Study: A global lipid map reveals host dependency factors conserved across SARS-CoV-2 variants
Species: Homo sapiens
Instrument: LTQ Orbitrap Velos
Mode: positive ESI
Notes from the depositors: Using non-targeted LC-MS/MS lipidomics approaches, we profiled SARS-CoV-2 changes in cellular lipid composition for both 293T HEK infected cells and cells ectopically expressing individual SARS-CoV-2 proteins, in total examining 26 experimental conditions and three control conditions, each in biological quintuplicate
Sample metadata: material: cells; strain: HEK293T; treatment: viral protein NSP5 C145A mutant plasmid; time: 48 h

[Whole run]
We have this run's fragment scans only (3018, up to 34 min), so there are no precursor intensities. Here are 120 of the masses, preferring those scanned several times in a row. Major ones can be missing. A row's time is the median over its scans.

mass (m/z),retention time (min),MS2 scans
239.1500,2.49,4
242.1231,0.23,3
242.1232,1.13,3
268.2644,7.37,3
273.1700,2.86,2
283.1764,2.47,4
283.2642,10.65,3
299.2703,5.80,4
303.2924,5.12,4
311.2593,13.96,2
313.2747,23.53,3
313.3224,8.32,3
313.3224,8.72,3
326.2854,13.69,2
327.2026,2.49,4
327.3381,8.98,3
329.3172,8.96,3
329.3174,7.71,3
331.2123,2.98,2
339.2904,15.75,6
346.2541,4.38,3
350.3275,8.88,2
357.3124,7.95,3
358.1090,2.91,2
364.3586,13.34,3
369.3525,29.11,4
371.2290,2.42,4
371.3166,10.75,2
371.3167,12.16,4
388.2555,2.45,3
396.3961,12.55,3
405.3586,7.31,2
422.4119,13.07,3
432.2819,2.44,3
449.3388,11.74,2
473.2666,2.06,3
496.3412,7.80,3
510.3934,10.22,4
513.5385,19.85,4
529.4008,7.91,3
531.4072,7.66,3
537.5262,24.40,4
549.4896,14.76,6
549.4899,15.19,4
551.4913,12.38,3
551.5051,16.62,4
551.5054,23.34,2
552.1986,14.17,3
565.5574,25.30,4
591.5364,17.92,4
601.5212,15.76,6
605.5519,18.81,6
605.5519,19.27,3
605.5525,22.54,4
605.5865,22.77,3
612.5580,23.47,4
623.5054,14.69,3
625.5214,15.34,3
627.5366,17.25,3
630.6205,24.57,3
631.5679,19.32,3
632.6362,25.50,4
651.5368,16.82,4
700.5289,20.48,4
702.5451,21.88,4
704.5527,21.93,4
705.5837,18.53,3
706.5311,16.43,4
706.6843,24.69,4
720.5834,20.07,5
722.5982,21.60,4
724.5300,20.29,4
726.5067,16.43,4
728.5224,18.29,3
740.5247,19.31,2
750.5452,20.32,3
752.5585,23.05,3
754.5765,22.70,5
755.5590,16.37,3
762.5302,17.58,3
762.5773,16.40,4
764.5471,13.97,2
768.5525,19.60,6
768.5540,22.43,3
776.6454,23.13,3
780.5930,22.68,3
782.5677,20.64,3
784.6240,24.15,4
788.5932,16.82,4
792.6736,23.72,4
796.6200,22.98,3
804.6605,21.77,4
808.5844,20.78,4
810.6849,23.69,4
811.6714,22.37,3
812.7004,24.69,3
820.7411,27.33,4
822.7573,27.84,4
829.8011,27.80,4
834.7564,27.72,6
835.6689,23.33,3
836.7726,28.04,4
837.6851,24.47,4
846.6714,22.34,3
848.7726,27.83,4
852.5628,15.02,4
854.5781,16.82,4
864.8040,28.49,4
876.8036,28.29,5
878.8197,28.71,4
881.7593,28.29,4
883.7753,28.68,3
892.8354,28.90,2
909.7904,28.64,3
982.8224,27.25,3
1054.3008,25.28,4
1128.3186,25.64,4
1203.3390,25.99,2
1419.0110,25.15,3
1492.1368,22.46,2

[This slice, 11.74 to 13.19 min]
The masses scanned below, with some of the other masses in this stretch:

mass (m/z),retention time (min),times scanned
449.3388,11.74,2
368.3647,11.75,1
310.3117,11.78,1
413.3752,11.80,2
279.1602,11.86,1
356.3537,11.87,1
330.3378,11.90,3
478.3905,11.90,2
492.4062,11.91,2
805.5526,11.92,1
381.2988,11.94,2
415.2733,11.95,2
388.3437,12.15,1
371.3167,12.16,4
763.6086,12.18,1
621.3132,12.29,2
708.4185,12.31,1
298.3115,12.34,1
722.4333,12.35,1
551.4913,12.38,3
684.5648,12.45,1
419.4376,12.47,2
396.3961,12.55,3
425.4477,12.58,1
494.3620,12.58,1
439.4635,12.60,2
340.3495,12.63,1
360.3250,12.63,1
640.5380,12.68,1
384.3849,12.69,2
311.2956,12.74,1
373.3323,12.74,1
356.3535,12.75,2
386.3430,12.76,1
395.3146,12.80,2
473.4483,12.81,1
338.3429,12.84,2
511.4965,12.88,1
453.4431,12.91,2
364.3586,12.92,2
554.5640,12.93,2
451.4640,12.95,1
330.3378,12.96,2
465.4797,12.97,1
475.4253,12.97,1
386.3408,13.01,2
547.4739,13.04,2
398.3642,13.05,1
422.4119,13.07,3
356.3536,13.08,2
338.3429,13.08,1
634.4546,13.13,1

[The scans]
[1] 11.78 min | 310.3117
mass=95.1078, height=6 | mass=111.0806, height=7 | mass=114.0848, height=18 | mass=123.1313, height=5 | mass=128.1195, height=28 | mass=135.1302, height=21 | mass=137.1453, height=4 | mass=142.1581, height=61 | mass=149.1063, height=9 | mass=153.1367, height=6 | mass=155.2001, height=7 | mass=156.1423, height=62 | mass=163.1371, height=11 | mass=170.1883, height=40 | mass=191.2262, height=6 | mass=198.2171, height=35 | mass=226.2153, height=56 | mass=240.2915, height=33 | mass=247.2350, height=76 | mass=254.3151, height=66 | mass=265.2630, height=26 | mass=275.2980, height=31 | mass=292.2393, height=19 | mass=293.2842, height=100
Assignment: Best ion formula, uncertain: C20H40NO+. Much of the strong signal is not assigned to this ion.

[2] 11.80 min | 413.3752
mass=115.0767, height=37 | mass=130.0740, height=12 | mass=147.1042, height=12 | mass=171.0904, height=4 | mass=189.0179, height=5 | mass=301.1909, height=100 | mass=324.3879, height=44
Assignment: Ion formula C24H49N2O3+; adduct and structure open. This scan alone may not settle the call. Much of the strong signal is not assigned to this ion.

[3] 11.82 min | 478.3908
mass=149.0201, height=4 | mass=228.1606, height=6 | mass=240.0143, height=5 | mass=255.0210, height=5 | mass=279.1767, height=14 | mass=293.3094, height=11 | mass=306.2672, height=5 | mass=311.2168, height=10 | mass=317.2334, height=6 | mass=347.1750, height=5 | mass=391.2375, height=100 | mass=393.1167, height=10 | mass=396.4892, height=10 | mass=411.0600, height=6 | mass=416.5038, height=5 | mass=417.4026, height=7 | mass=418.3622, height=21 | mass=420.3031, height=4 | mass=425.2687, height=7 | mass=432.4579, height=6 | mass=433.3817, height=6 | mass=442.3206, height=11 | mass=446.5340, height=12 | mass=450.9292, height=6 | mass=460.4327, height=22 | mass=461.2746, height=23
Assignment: Best ion formula, uncertain: C29H52NO4+. Much of the strong signal is not assigned to this ion.

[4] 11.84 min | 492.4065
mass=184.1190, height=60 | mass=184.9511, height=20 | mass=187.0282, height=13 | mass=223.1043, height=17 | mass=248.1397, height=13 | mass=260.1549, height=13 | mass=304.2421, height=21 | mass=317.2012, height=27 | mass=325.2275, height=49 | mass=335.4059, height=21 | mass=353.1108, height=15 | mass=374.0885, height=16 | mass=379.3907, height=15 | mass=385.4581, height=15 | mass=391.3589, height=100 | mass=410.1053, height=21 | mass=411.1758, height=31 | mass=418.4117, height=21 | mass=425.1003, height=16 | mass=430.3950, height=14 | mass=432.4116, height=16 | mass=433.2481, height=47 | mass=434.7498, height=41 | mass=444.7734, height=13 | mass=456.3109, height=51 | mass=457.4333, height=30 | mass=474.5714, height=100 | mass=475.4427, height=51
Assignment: Best ion formula, uncertain: C30H54NO4+. This scan alone may not settle the call. Much of the strong signal is not assigned to this ion.

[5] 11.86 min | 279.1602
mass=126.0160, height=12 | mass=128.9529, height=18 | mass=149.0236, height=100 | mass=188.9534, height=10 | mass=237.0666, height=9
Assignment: C16H23O4+; most likely C16H22O4 as [M+H]+. No structure assigned.
Peak formulas, by exact mass:
  149.0236 C8H5O3+ (loss of C8H18O)
Chance of each structure for C16H22O4 [M+H]+:
  0.30 Dibutyl phthalate, CCCCOC(=O)c1ccccc1C(=O)OCCCC
  0.05 Diisobutyl phthalate, CC(C)COC(=O)c1ccccc1C(=O)OCC(C)C
  0.04 Octyl hydrogen phthalate, CCCCCCCCOC(=O)c1ccccc1C(=O)O
  0.61 something else

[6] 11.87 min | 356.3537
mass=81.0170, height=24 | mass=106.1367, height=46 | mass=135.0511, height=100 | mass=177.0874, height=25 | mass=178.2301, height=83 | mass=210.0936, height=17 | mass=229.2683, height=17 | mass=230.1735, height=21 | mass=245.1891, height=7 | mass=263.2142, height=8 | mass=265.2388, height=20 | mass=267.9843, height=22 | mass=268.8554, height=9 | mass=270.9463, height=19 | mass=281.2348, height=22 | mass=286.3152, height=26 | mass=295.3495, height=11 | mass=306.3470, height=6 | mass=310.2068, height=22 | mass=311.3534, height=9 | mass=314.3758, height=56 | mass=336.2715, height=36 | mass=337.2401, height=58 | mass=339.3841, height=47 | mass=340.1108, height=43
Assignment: Best ion formula, uncertain: C22H46NO2+. Much of the strong signal is not assigned to this ion.

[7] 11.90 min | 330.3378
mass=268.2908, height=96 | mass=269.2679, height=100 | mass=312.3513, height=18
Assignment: Best ion formula, uncertain: C20H44NO2+. This scan alone may not settle the call. Much of the strong signal is not assigned to this ion.

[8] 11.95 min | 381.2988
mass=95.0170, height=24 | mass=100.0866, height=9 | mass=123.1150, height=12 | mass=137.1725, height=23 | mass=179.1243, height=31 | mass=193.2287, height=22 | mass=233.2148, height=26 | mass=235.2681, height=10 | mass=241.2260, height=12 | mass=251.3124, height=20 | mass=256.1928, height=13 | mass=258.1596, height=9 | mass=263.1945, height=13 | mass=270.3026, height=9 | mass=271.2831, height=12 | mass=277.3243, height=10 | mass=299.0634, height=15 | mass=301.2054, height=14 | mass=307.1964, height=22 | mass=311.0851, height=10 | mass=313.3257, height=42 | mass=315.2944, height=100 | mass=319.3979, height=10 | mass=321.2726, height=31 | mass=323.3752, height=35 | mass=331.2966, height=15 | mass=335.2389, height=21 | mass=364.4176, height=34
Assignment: Best ion formula, uncertain: C21H42NaO4+. This ion alone may not settle the call. Much of the strong signal is not assigned to this ion.

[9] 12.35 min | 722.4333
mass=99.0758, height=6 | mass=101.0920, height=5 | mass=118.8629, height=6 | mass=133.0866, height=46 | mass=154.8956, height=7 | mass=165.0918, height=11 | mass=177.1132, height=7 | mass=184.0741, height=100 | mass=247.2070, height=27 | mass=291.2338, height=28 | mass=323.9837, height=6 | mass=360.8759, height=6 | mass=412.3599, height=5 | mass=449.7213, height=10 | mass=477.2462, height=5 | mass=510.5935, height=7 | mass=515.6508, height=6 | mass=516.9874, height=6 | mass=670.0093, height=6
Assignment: Low-mass fragments fit 165.0918 C10H13O2+, 133.0866 C6H13O3+. Commonly read as 133.0866 (polyethylene glycol unit), though other structures fit. Formula: undetermined. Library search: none.

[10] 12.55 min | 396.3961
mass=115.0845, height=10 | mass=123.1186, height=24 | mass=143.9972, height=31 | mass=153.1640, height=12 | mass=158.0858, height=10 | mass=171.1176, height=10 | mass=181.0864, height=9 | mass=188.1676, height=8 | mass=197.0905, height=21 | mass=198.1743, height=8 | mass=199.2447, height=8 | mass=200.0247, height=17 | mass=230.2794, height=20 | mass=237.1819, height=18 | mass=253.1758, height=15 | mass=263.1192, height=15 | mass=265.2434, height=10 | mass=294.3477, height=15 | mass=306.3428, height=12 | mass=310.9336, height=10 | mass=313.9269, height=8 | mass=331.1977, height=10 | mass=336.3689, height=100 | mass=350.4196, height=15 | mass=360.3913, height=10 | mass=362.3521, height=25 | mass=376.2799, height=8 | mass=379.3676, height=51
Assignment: Low-mass fragments fit 171.1176 C13H15+, 153.1640 C11H21+. Formula: undetermined. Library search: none.

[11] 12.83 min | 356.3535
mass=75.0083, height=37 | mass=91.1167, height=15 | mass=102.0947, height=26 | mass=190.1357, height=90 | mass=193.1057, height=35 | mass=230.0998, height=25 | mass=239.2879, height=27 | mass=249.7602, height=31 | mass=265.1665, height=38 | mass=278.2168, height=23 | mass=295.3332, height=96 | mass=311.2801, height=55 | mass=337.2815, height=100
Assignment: Best ion formula, uncertain: C22H46NO2+.

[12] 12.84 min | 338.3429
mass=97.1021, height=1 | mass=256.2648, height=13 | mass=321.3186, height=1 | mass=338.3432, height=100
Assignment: C22H44NO+; most likely C22H43NO as [M+H]+. No structure assigned.
Peak formulas, by exact mass:
  97.1021 C7H13+
  256.2648 C16H34NO+ (loss of C6H10)
  338.3432 C22H44NO+ precursor
Chance of each structure for C22H43NO [M+H]+:
  0.11 N-cyclohexylhexadecanamide, CCCCCCCCCCCCCCCC(=O)NC1CCCCC1
  0.89 something else

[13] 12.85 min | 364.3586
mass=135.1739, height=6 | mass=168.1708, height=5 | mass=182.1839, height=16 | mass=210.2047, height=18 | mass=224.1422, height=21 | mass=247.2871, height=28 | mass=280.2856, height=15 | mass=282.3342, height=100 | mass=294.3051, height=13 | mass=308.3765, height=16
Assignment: Best ion formula, uncertain: C24H46NO+. This scan alone may not settle the call. Much of the strong signal is not assigned to this ion.

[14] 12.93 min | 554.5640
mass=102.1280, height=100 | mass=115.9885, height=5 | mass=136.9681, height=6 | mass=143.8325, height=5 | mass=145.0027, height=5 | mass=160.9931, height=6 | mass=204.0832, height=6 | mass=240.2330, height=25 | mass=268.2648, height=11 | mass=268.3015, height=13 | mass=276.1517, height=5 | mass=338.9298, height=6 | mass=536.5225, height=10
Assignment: Low-mass fragments fit 102.1280 C6H16N+. Ranked ion formulas (unconfirmed): C34H72N3O2+, score 0.22. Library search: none.

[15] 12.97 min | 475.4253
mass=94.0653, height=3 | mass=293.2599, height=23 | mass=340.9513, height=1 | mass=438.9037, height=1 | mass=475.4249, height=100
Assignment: [M+Na]+ of C28H56N2O2; a weak lead is N-[4-(dodecanoylamino)butyl]dodecanamide, CCCCCCCCCCCC(=O)NCCCCNC(=O)CCCCCCCCCCC or something close to it. Likely class: Fatty Acyls. This ion alone may not settle the call.
Peak formulas, by exact mass:
  94.0653 C6H8N+
  293.2599 C18H33N2O+
  475.4249 C28H56N2NaO2+ precursor

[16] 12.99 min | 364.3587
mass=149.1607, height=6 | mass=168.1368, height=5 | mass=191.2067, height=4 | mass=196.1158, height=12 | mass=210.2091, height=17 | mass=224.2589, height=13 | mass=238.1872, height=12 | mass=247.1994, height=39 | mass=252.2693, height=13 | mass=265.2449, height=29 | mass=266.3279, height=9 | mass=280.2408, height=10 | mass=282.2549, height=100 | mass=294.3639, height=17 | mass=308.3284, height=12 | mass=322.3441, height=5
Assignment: Best ion formula, uncertain: C24H46NO+. This scan alone may not settle the call. Much of the strong signal is not assigned to this ion.

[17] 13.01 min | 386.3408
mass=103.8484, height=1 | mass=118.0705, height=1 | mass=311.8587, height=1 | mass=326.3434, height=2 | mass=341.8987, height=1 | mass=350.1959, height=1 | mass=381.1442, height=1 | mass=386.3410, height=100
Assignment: Best ion formula, uncertain: C24H45NNaO+. This ion alone may not settle the call.

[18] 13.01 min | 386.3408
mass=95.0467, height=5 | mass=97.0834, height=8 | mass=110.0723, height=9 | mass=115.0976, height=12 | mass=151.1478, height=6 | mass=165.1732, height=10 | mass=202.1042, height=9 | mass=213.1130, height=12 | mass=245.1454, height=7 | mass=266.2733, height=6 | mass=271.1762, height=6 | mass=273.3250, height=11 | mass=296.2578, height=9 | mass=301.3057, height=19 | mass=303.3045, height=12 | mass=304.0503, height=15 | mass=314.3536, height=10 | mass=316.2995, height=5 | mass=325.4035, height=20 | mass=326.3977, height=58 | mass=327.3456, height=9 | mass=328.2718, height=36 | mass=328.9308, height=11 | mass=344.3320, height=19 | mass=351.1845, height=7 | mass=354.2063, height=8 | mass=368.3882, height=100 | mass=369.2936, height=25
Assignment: Best ion formula, uncertain: C24H45NNaO+. This ion alone may not settle the call. Much of the strong signal is not assigned to this ion.

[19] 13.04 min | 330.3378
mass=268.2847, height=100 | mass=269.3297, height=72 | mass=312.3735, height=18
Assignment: Best ion formula, uncertain: C20H44NO2+. This scan alone may not settle the call. Much of the strong signal is not assigned to this ion.

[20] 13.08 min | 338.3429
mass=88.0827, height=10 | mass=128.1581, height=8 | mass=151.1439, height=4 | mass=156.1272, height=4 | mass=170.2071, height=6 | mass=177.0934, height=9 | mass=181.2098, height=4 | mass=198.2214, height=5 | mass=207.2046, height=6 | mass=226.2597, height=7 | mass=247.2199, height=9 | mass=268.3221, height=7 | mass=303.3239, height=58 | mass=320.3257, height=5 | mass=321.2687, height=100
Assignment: Ion formula C22H44NO+; adduct and structure open. This scan alone may not settle the call. Much of the strong signal is not assigned to this ion.

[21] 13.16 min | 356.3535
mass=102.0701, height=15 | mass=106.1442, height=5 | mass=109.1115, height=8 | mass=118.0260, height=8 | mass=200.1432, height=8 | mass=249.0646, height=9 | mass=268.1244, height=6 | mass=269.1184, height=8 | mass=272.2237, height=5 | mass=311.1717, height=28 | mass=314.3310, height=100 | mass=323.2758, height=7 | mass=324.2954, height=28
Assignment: Best ion formula, uncertain: C22H46NO2+. Much of the strong signal is not assigned to this ion.

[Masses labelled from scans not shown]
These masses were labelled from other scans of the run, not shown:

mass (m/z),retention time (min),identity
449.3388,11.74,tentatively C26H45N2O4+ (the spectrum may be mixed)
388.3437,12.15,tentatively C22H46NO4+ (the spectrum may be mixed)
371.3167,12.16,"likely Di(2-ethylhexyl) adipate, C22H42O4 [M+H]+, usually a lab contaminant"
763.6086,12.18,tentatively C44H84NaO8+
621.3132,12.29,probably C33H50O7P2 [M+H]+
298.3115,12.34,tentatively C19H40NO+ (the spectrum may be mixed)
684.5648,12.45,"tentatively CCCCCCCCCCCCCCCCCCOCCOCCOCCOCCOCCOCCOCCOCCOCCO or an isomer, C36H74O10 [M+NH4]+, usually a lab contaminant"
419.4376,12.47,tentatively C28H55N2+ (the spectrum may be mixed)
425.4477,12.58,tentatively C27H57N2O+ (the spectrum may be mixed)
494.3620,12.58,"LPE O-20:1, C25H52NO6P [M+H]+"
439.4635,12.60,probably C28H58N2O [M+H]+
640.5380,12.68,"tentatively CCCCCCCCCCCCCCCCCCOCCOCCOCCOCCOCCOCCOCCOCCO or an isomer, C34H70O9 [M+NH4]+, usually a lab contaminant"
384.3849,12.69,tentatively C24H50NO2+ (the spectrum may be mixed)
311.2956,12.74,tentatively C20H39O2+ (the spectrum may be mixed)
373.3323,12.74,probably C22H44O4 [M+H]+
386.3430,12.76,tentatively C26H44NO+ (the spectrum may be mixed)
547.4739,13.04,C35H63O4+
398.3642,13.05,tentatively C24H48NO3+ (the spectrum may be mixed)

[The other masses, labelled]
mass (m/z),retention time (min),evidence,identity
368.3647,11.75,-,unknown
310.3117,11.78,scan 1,tentatively C20H40NO+ (the spectrum may be mixed)
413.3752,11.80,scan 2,probably C24H49N2O3+ (the spectrum may be mixed)
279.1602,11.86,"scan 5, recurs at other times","probably C16H22O4 [M+H]+ (perhaps background, or a peak's tail)"
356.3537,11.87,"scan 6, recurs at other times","tentatively C22H46NO2+ (the spectrum may be mixed) (perhaps background, or a peak's tail)"
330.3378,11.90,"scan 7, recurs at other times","tentatively C20H44NO2+ (the spectrum may be mixed) (perhaps background, or a peak's tail)"
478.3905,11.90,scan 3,tentatively C29H52NO4+ (the spectrum may be mixed)
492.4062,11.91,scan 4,tentatively C30H54NO4+ (the spectrum may be mixed)
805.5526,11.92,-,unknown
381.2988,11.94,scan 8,tentatively C21H42NaO4+ (the spectrum may be mixed)
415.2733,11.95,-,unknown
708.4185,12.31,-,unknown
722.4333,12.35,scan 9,unknown
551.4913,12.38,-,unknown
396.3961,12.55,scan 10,unknown
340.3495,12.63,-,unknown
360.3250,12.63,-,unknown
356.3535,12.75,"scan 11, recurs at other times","tentatively C22H46NO2+ (perhaps background, or a peak's tail)"
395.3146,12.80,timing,probably [M+Na]+ of the molecule that gives 373.3323 (C22H44O4)
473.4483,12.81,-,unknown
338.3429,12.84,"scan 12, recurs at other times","probably C22H43NO [M+H]+ (perhaps background, or a peak's tail)"
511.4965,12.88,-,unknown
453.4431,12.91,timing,probably [M+H]+ of the molecule that gives 475.4253 (tentatively N-[4-(dodecanoylamino)butyl]dodecanamide or an isomer)
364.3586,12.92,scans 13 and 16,tentatively C24H46NO+ (the spectrum may be mixed)
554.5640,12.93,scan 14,unknown
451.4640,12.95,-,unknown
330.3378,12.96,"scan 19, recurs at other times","tentatively C20H44NO2+ (the spectrum may be mixed) (perhaps background, or a peak's tail)"
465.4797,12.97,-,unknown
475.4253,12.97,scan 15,"tentatively N-[4-(dodecanoylamino)butyl]dodecanamide or an isomer, C28H56N2O2 [M+Na]+"
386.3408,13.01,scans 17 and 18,tentatively C24H45NNaO+
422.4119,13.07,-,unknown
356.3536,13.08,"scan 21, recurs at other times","tentatively C22H46NO2+ (the spectrum may be mixed) (perhaps background, or a peak's tail)"
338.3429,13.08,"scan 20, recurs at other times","probably C22H44NO+ (the spectrum may be mixed) (perhaps background, or a peak's tail)"
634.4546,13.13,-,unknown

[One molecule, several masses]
- At 12.74 min, 2 masses probably come from one molecule, C22H44O4: 373.3323 [M+H]+ and 395.3146 [M+Na]+.
- At 12.97 min, 2 masses probably come from one molecule, tentatively N-[4-(dodecanoylamino)butyl]dodecanamide or an isomer (C28H56N2O2): 475.4253 [M+Na]+ and 453.4431 [M+H]+.